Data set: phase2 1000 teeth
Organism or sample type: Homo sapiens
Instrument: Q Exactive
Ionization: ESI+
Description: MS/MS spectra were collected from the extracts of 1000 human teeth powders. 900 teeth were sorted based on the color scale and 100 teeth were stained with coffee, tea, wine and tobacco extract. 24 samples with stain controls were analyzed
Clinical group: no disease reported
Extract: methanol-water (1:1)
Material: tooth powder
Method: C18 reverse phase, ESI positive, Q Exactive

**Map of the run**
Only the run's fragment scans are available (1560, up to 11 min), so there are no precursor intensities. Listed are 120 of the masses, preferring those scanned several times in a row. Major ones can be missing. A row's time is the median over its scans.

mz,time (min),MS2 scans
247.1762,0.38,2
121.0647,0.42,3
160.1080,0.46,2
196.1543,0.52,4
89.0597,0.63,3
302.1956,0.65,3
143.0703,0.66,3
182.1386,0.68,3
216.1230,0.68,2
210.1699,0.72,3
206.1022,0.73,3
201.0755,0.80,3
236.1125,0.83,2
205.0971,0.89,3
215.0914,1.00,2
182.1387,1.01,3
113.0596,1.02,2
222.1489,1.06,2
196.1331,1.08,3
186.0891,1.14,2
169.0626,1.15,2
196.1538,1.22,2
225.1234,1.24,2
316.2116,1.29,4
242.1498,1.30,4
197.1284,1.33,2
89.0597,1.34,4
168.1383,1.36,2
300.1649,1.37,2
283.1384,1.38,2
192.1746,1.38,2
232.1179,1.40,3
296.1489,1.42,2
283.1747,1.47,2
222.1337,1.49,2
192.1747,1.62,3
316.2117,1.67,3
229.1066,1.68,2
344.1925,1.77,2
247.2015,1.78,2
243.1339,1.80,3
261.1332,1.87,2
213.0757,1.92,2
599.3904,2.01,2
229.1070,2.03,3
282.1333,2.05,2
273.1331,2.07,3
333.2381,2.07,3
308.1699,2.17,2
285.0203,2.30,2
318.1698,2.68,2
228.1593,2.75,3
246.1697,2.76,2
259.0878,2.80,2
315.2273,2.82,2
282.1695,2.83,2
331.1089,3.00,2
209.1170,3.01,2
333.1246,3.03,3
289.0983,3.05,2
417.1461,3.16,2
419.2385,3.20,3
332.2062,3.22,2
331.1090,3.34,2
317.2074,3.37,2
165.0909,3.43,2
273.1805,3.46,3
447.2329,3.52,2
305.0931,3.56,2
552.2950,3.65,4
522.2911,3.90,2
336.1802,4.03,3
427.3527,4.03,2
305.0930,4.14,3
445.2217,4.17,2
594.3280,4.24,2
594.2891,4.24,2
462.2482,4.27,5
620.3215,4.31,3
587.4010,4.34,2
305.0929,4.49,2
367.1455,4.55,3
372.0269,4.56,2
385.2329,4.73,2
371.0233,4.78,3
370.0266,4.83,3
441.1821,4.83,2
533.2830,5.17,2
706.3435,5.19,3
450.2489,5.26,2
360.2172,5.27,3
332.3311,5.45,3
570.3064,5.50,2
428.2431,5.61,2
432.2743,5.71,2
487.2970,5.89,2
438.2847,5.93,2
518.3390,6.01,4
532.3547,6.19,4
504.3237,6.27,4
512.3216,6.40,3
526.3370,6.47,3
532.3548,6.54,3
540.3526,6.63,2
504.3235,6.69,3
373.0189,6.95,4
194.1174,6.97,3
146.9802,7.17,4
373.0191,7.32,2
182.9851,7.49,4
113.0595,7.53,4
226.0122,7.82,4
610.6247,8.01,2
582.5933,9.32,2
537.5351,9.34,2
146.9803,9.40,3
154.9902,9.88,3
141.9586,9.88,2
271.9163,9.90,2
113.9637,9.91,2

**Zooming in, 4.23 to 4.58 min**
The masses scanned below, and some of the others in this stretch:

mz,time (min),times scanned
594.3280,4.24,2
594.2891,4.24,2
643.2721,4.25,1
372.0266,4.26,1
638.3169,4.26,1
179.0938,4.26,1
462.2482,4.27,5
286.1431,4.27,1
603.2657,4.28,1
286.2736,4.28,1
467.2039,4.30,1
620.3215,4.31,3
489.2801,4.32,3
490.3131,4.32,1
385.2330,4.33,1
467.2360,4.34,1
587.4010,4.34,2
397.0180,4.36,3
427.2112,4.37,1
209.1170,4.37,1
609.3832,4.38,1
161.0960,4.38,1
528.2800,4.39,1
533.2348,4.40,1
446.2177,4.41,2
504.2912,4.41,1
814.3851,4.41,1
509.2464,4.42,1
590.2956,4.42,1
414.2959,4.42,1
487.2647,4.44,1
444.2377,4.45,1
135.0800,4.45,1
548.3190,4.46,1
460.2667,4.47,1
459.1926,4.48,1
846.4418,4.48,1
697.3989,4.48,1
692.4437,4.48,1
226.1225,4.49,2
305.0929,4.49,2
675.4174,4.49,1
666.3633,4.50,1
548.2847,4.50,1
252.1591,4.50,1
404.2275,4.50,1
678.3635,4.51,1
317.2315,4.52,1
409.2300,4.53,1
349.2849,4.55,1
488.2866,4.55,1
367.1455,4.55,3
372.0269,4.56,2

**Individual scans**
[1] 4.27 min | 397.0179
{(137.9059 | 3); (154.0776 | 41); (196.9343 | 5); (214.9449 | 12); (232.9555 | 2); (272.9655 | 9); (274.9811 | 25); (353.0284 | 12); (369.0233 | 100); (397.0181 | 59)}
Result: Losses from the precursor: CO to 369.0233, CO2 to 353.0284. Tentative formulas, best first: C19H14BrN2O3+, score 0.34.

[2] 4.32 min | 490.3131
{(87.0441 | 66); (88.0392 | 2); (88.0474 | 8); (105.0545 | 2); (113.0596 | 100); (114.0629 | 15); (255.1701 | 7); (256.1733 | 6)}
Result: Ion formula probably C23H44N3O8+. This scan alone may not settle the call. (p = 0.70)

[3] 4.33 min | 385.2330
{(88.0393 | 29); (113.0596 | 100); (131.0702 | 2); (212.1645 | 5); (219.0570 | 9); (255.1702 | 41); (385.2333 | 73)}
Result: Peaks explained: 255.1702 C13H23N2O3+, 113.0596 C6H9O2+, 88.0393 C3H6NO2+. [M+H]+ of C19H32N2O6; a weak lead is C=C(C)C(=O)OCCOC(=O)NC1CC(C)(C)CC(C)(CNC(=O)OC)C1 or something close to it. (p = 0.51).
Ranked candidates for C19H32N2O6 [M+H]+: C=C(C)C(=O)OCCOC(=O)NC1CC(C)(C)CC(C)(CNC(=O)OC)C1, p=41%; C=C(C)C(=O)OCCOC(=O)NCC1(C)CC(NC(=O)OC)CC(C)(C)C1 (in silico), p=8%; not listed, p=51%

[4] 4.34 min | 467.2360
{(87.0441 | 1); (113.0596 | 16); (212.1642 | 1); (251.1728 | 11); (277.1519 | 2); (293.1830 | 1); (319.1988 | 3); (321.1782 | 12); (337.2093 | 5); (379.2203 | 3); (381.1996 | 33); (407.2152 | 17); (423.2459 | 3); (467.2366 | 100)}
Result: Losses from the precursor: C2H4O2 to 407.2152, C6H10O4 to 321.1782. Ion C21H36N2NaO8+, likely [M+Na]+ of C21H36N2O8; structure open. (p = 0.84) Class: Carboxylic acids and derivatives.

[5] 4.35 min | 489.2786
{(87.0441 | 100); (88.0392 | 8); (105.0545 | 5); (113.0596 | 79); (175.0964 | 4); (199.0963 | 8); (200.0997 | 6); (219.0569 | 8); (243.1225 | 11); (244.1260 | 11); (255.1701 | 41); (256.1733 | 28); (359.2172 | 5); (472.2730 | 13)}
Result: Fragments with one fitting formula: 113.0596 C6H9O2+, 88.0392 C3H6NO2+, 87.0441 C4H7O2+.

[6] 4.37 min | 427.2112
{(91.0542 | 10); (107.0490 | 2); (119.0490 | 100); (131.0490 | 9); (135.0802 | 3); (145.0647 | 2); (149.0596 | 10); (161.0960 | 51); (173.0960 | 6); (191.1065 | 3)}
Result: Composition C25H31O6+; not identified further. (p = 0.94)

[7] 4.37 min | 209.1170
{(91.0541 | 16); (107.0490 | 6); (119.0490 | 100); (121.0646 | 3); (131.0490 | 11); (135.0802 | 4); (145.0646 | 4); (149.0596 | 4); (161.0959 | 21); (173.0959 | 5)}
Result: Composition C12H17O3+; not identified further. (p = 1.00)

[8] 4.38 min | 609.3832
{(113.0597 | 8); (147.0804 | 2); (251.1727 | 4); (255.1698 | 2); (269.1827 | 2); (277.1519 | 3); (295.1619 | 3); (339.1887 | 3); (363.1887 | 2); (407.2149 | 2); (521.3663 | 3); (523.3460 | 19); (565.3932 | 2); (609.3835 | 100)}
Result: Ion C29H54N4NaO8+, likely [M+Na]+ of C29H54N4O8; structure open. (p = 0.83) Class: Carboxylic acids and derivatives. Another ion of the same compound would help confirm this.

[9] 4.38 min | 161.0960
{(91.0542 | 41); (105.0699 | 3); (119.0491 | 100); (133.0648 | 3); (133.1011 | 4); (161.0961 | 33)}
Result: Fragments: 133.1011 C10H13+, 119.0491 C8H7O+, 91.0542 C7H7+. Composition C11H13O+; not identified further. (p = 1.00)

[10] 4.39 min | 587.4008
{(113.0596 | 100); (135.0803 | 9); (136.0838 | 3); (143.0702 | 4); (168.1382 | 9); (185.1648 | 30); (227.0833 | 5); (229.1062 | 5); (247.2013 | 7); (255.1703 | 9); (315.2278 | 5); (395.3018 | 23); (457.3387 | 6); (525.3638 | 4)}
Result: Appears at about the same time as scan 8, and the two masses fit one molecule, C29H54N4O8, as [M+Na]+ there and [M+H]+ here. The ion is then C29H55N4O8+.

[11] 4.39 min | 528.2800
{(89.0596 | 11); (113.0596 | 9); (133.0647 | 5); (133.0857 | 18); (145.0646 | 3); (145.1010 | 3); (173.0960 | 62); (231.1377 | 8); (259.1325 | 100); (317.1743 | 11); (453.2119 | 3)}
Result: The ion is best explained as C26H42NO10+.

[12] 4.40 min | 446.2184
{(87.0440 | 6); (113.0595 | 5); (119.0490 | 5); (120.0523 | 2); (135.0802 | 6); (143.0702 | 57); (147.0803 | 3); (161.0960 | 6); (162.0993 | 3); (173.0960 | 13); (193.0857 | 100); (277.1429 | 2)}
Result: Ion C24H32NO7+, likely [M+NH4]+ of C24H28O7; structure open. (p = 0.95). Class: Benzene and substituted derivatives.
Ranked candidates for C24H28O7 [M+NH4]+: C=C(C)C(=O)OCC(O)COc1ccc(C(C)(C)c2ccc(OCC(=O)O)cc2)cc1 (in silico), p=14%; not listed, p=86%

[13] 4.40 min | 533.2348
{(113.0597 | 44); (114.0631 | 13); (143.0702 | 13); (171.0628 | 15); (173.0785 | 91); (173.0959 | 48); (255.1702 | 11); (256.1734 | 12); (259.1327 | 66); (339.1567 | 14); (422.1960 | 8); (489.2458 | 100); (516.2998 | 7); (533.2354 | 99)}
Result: Losses from the precursor: CO2 to 489.2458. Fragments with one fitting formula: 143.0702 C7H11O3+, 113.0597 C6H9O2+.

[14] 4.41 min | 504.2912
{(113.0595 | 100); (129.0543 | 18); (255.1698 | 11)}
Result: Ion C23H42N3O9+, likely [M+NH4]+ of C23H38N2O9; structure open. (p = 0.99)

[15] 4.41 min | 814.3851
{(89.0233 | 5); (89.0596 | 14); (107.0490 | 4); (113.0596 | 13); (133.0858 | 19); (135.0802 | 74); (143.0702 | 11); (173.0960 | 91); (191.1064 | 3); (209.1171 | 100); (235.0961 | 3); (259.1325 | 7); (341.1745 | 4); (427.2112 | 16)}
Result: Fragments with one fitting formula: 143.0702 C7H11O3+, 135.0802 C9H11O+, 133.0858 C6H13O3+, 113.0596 C6H9O2+, 89.0596 C4H9O2+.

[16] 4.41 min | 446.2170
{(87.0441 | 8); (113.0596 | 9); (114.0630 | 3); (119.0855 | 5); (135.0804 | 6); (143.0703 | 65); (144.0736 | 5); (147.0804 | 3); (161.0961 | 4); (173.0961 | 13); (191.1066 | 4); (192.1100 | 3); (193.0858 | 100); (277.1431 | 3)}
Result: Fragments: 193.0858 C11H13O3+, 173.0961 C12H13O+, 143.0703 C7H11O3+, 113.0596 C6H9O2+. Ion C24H32NO7+, likely [M+NH4]+ of C24H28O7; structure open. (p = 0.95). Class: Benzene and substituted derivatives.
Ranked candidates for C24H28O7 [M+NH4]+: C=C(C)C(=O)OCC(O)COc1ccc(C(C)(C)c2ccc(OCC(=O)O)cc2)cc1 (in silico), p=14%; not listed, p=86%

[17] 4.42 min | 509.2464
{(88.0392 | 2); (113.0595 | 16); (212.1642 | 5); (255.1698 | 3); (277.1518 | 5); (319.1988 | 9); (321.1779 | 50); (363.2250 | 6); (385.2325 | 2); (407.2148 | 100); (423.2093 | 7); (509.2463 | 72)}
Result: Comes out with scan 14, and together they fit one molecule, C23H38N2O9, as [M+NH4]+ there and [M+Na]+ here. So this ion is probably C23H38N2NaO9+.

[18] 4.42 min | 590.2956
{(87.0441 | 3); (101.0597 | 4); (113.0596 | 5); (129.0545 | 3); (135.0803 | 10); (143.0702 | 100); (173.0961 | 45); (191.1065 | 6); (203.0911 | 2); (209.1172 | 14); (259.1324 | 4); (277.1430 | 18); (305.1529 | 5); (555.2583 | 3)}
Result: Fragments with one fitting formula: 143.0702 C7H11O3+, 135.0803 C9H11O+, 113.0596 C6H9O2+. Tentative formulas, best first: C31H44NO10+, score 0.81. The first would be C31H40O10 as [M+NH4]+.

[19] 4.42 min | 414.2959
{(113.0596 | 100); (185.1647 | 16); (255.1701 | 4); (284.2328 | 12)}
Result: Fragments: 185.1647 C10H21N2O+, 113.0596 C6H9O2+. Ion formula probably C21H40N3O5+. (p = 0.61)

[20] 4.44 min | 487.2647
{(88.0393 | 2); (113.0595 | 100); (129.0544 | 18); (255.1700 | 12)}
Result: Comes out with scan 14, and together they fit one molecule, C23H38N2O9, as [M+NH4]+ there and [M+H]+ here. The ion is then C23H39N2O9+.

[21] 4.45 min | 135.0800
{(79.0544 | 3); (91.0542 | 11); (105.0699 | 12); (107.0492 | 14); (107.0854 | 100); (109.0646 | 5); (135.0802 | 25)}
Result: Fragments: 107.0854 C8H11+, 107.0492 C7H7O+. Composition C9H11O+; not identified further. May be an in-source fragment. (p = 1.00)

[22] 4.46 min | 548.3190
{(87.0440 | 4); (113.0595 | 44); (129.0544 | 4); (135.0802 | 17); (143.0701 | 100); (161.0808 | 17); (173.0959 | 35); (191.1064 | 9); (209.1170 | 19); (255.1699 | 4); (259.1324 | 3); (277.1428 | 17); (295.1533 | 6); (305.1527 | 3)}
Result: Fragments with one fitting formula: 161.0808 C7H13O4+, 143.0701 C7H11O3+, 135.0802 C9H11O+, 113.0595 C6H9O2+. Tentative formulas, best first: C28H47NNaO8+, score 0.22.

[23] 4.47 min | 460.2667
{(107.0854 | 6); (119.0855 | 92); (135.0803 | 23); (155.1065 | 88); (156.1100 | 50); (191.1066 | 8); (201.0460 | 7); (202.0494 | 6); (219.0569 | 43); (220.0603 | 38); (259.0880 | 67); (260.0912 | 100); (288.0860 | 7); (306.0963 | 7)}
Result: [M+Na]+ of C25H35N5O2; best candidate, uncertain: N=C(N)c1ccc(OCCCC2CCN(CCCOc3ccc(C(=N)N)cc3)CC2)cc1. (p = 0.65).
Ranked candidates for C25H35N5O2 [M+Na]+: N=C(N)c1ccc(OCCCC2CCN(CCCOc3ccc(C(=N)N)cc3)CC2)cc1, p=65%; not listed, p=35%

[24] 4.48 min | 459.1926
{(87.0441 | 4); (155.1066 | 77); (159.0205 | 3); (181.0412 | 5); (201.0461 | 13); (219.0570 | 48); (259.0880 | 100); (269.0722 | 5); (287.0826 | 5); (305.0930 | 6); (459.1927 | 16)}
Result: Fragments with one fitting formula: 155.1066 C9H15O2+. Tentative formulas, best first: C25H32O6P+, score 0.56.

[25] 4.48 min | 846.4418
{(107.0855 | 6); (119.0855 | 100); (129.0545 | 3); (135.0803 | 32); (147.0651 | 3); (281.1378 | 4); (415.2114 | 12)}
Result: [2M+NH4]+ of C24H30O6; a weak lead is Dimethyldibenzylidene sorbitol, Cc1ccc(C2OC3COC(c4ccc(C)c(C)c4)OC3C(C(O)CO)O2)cc1C or something close to it. Another ion of the same compound would help confirm this. (p = 0.51)

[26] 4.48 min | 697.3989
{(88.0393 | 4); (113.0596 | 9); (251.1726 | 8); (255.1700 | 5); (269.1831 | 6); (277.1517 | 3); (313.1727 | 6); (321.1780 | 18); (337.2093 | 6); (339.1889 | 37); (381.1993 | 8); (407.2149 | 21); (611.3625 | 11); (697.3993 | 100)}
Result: Ion formula probably C32H58N4NaO11+. (p = 0.53)

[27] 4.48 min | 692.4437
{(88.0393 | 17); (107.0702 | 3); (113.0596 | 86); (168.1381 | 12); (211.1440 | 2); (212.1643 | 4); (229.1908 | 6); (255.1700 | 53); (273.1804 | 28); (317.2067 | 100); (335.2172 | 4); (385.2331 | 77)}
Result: Ion C32H62N5O11+, likely [M+NH4]+ of C32H58N4O11; structure open. (p = 0.84) Class: Carboxylic acids and derivatives.

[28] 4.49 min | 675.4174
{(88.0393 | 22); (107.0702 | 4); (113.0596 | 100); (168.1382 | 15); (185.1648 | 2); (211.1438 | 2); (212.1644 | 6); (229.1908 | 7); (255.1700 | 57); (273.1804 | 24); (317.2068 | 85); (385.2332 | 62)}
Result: Comes out with scan 27, and the two masses fit one molecule, C32H58N4O11, as [M+NH4]+ there and [M+H]+ here. Going by this scan only: Fragments with one fitting formula: 168.1382 C10H18NO+, 113.0596 C6H9O2+, 88.0393 C3H6NO2+. Tentative formulas, best first: C32H59N4O11+, score 0.13.

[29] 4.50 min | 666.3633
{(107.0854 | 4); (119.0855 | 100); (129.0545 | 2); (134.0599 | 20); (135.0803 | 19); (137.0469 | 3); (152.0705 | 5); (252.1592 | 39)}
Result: Fragments with one fitting formula: 135.0803 C9H11O+, 119.0855 C9H11+. Tentative formulas, best first: C38H52NO9+, score 0.55. The first would be C38H51NO9 as [M+H]+.

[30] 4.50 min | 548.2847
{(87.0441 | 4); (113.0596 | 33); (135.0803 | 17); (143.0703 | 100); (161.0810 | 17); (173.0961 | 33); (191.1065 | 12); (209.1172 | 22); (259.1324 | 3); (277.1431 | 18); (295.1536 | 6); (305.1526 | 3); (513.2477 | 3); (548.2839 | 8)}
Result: Composition C29H42NO9+; not identified further. (p = 0.99) Class: Benzene and substituted derivatives.

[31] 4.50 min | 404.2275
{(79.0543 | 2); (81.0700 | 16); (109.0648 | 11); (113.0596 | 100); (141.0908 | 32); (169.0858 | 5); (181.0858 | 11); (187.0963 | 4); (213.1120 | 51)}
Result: Ion C19H34NO8+, likely [M+NH4]+ of C19H30O8; structure open. (p = 0.99) Class: Carboxylic acids and derivatives.

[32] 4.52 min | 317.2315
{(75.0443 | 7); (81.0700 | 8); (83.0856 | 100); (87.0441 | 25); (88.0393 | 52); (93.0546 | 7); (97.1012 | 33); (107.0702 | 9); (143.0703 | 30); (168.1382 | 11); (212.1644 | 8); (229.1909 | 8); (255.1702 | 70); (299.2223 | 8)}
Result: Assigned ions: 97.1012 C7H13+, 83.0856 C6H11+. Ion formula probably C17H33O5+. (p = 0.57)

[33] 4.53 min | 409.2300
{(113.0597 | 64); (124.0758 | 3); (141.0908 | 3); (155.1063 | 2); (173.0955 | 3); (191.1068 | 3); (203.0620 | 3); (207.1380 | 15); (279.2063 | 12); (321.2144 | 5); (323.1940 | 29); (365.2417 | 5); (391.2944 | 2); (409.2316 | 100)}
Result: Ion C19H34N2NaO6+, likely [M+Na]+ of C19H34N2O6; structure open. (p = 0.90) Class: Carboxylic acids and derivatives.

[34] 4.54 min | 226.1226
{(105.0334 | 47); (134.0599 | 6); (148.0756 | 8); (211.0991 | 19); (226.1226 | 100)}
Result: Losses from the precursor: C6H6 to 148.0756. Likely [4-(dimethylamino)phenyl]-phenylmethanone, CN(C)c1ccc(C(=O)c2ccccc2)cc1 (C15H15NO, [M+H]+). (p = 0.72). Class: Benzene and substituted derivatives.
Ranked candidates for C15H15NO [M+H]+: [4-(dimethylamino)phenyl]-phenylmethanone, CN(C)c1ccc(C(=O)c2ccccc2)cc1, p=72%; not listed, p=28%

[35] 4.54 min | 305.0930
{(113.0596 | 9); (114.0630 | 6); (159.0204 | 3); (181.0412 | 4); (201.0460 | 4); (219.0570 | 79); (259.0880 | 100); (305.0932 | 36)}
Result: Losses from the precursor: CH2O2 to 259.0880. Fragments with one fitting formula: 113.0596 C6H9O2+. Tentative formulas, best first: C16H18O4P+, score 0.46; C15H14FN2O4+, score 0.44.

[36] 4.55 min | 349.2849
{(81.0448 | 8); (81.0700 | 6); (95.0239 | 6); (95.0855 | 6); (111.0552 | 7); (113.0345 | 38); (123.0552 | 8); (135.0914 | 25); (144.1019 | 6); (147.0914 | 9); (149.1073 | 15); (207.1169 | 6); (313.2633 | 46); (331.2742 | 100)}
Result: Ion C21H37N2O2+, likely [M+H]+ of C21H36N2O2; structure open. (p = 0.91)

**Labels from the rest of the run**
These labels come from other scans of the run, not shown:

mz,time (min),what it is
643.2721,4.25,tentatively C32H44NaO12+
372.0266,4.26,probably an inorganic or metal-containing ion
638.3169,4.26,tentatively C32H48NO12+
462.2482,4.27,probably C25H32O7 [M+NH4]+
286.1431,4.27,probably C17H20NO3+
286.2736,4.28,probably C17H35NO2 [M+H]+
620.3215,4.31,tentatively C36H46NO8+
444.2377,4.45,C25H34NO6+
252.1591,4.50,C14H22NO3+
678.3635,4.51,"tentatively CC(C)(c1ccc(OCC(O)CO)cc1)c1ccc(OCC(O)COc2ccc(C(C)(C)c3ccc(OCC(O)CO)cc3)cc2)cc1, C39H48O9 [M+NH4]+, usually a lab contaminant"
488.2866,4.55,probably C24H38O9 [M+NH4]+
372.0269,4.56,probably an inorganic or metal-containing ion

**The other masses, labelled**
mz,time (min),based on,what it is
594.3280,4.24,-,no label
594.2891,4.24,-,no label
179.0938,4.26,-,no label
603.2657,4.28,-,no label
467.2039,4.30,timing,probably [M+Na]+ of the molecule that gives 462.2482 (C25H32O7)
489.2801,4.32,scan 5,no label
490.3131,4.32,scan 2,tentatively C23H44N3O8+
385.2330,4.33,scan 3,"tentatively C=C(C)C(=O)OCCOC(=O)NC1CC(C)(C)CC(C)(CNC(=O)OC)C1 or an isomer, C19H32N2O6 [M+H]+, usually a lab contaminant"
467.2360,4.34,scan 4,probably C21H36N2O8 [M+Na]+
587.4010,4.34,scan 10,probably C29H54N4O8 [M+H]+
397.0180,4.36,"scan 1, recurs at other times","no label (perhaps background, or a peak's tail)"
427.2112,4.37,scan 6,C25H31O6+
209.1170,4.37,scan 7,C12H17O3+
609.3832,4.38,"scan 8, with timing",probably [M+Na]+ of the molecule that gives 587.4010 (C29H54N4O8)
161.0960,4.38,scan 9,C11H13O+
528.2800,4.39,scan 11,C26H42NO10+
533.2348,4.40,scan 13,no label
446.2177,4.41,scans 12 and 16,probably C24H28O7 [M+NH4]+
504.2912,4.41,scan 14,probably C23H38N2O9 [M+NH4]+
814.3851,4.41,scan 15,no label
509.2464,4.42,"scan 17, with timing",probably [M+Na]+ of the molecule that gives 504.2912 (C23H38N2O9)
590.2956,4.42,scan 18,no label
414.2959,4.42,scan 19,tentatively C21H40N3O5+
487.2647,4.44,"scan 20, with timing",probably [M+H]+ of the molecule that gives 504.2912 (C23H38N2O9)
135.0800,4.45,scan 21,C9H11O+
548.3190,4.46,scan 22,no label
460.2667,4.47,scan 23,"tentatively N=C(N)c1ccc(OCCCC2CCN(CCCOc3ccc(C(=N)N)cc3)CC2)cc1, C25H35N5O2 [M+Na]+"
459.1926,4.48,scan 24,no label
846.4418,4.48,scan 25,"tentatively Dimethyldibenzylidene sorbitol or an isomer, C24H30O6 [2M+NH4]+"
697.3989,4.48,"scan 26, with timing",probably [M+Na]+ of the molecule that gives 692.4437 (C32H58N4O11)
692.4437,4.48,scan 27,probably C32H58N4O11 [M+NH4]+
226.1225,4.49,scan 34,"likely [4-(dimethylamino)phenyl]-phenylmethanone, C15H15NO [M+H]+, usually a lab contaminant"
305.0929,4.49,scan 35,no label
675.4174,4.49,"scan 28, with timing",probably [M+H]+ of the molecule that gives 692.4437 (C32H58N4O11)
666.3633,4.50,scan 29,no label
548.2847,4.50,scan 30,C29H42NO9+
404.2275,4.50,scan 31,probably C19H30O8 [M+NH4]+
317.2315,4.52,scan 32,tentatively C17H33O5+
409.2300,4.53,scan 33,probably C19H34N2O6 [M+Na]+
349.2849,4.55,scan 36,probably C21H36N2O2 [M+H]+
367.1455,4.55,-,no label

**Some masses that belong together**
- At 4.27 min, 2 masses probably come from one molecule, C25H32O7: 462.2482 [M+NH4]+ and 467.2039 [M+Na]+.
- At 4.34 min, 2 masses probably come from one molecule, C29H54N4O8: 587.4010 [M+H]+ and 609.3832 [M+Na]+.
- At 4.41 min, 3 masses probably come from one molecule, C23H38N2O9: 504.2912 [M+NH4]+, 487.2647 [M+H]+ and 509.2464 [M+Na]+.
- At 4.48 min, 3 masses probably come from one molecule, C32H58N4O11: 692.4437 [M+NH4]+, 675.4174 [M+H]+ and 697.3989 [M+Na]+.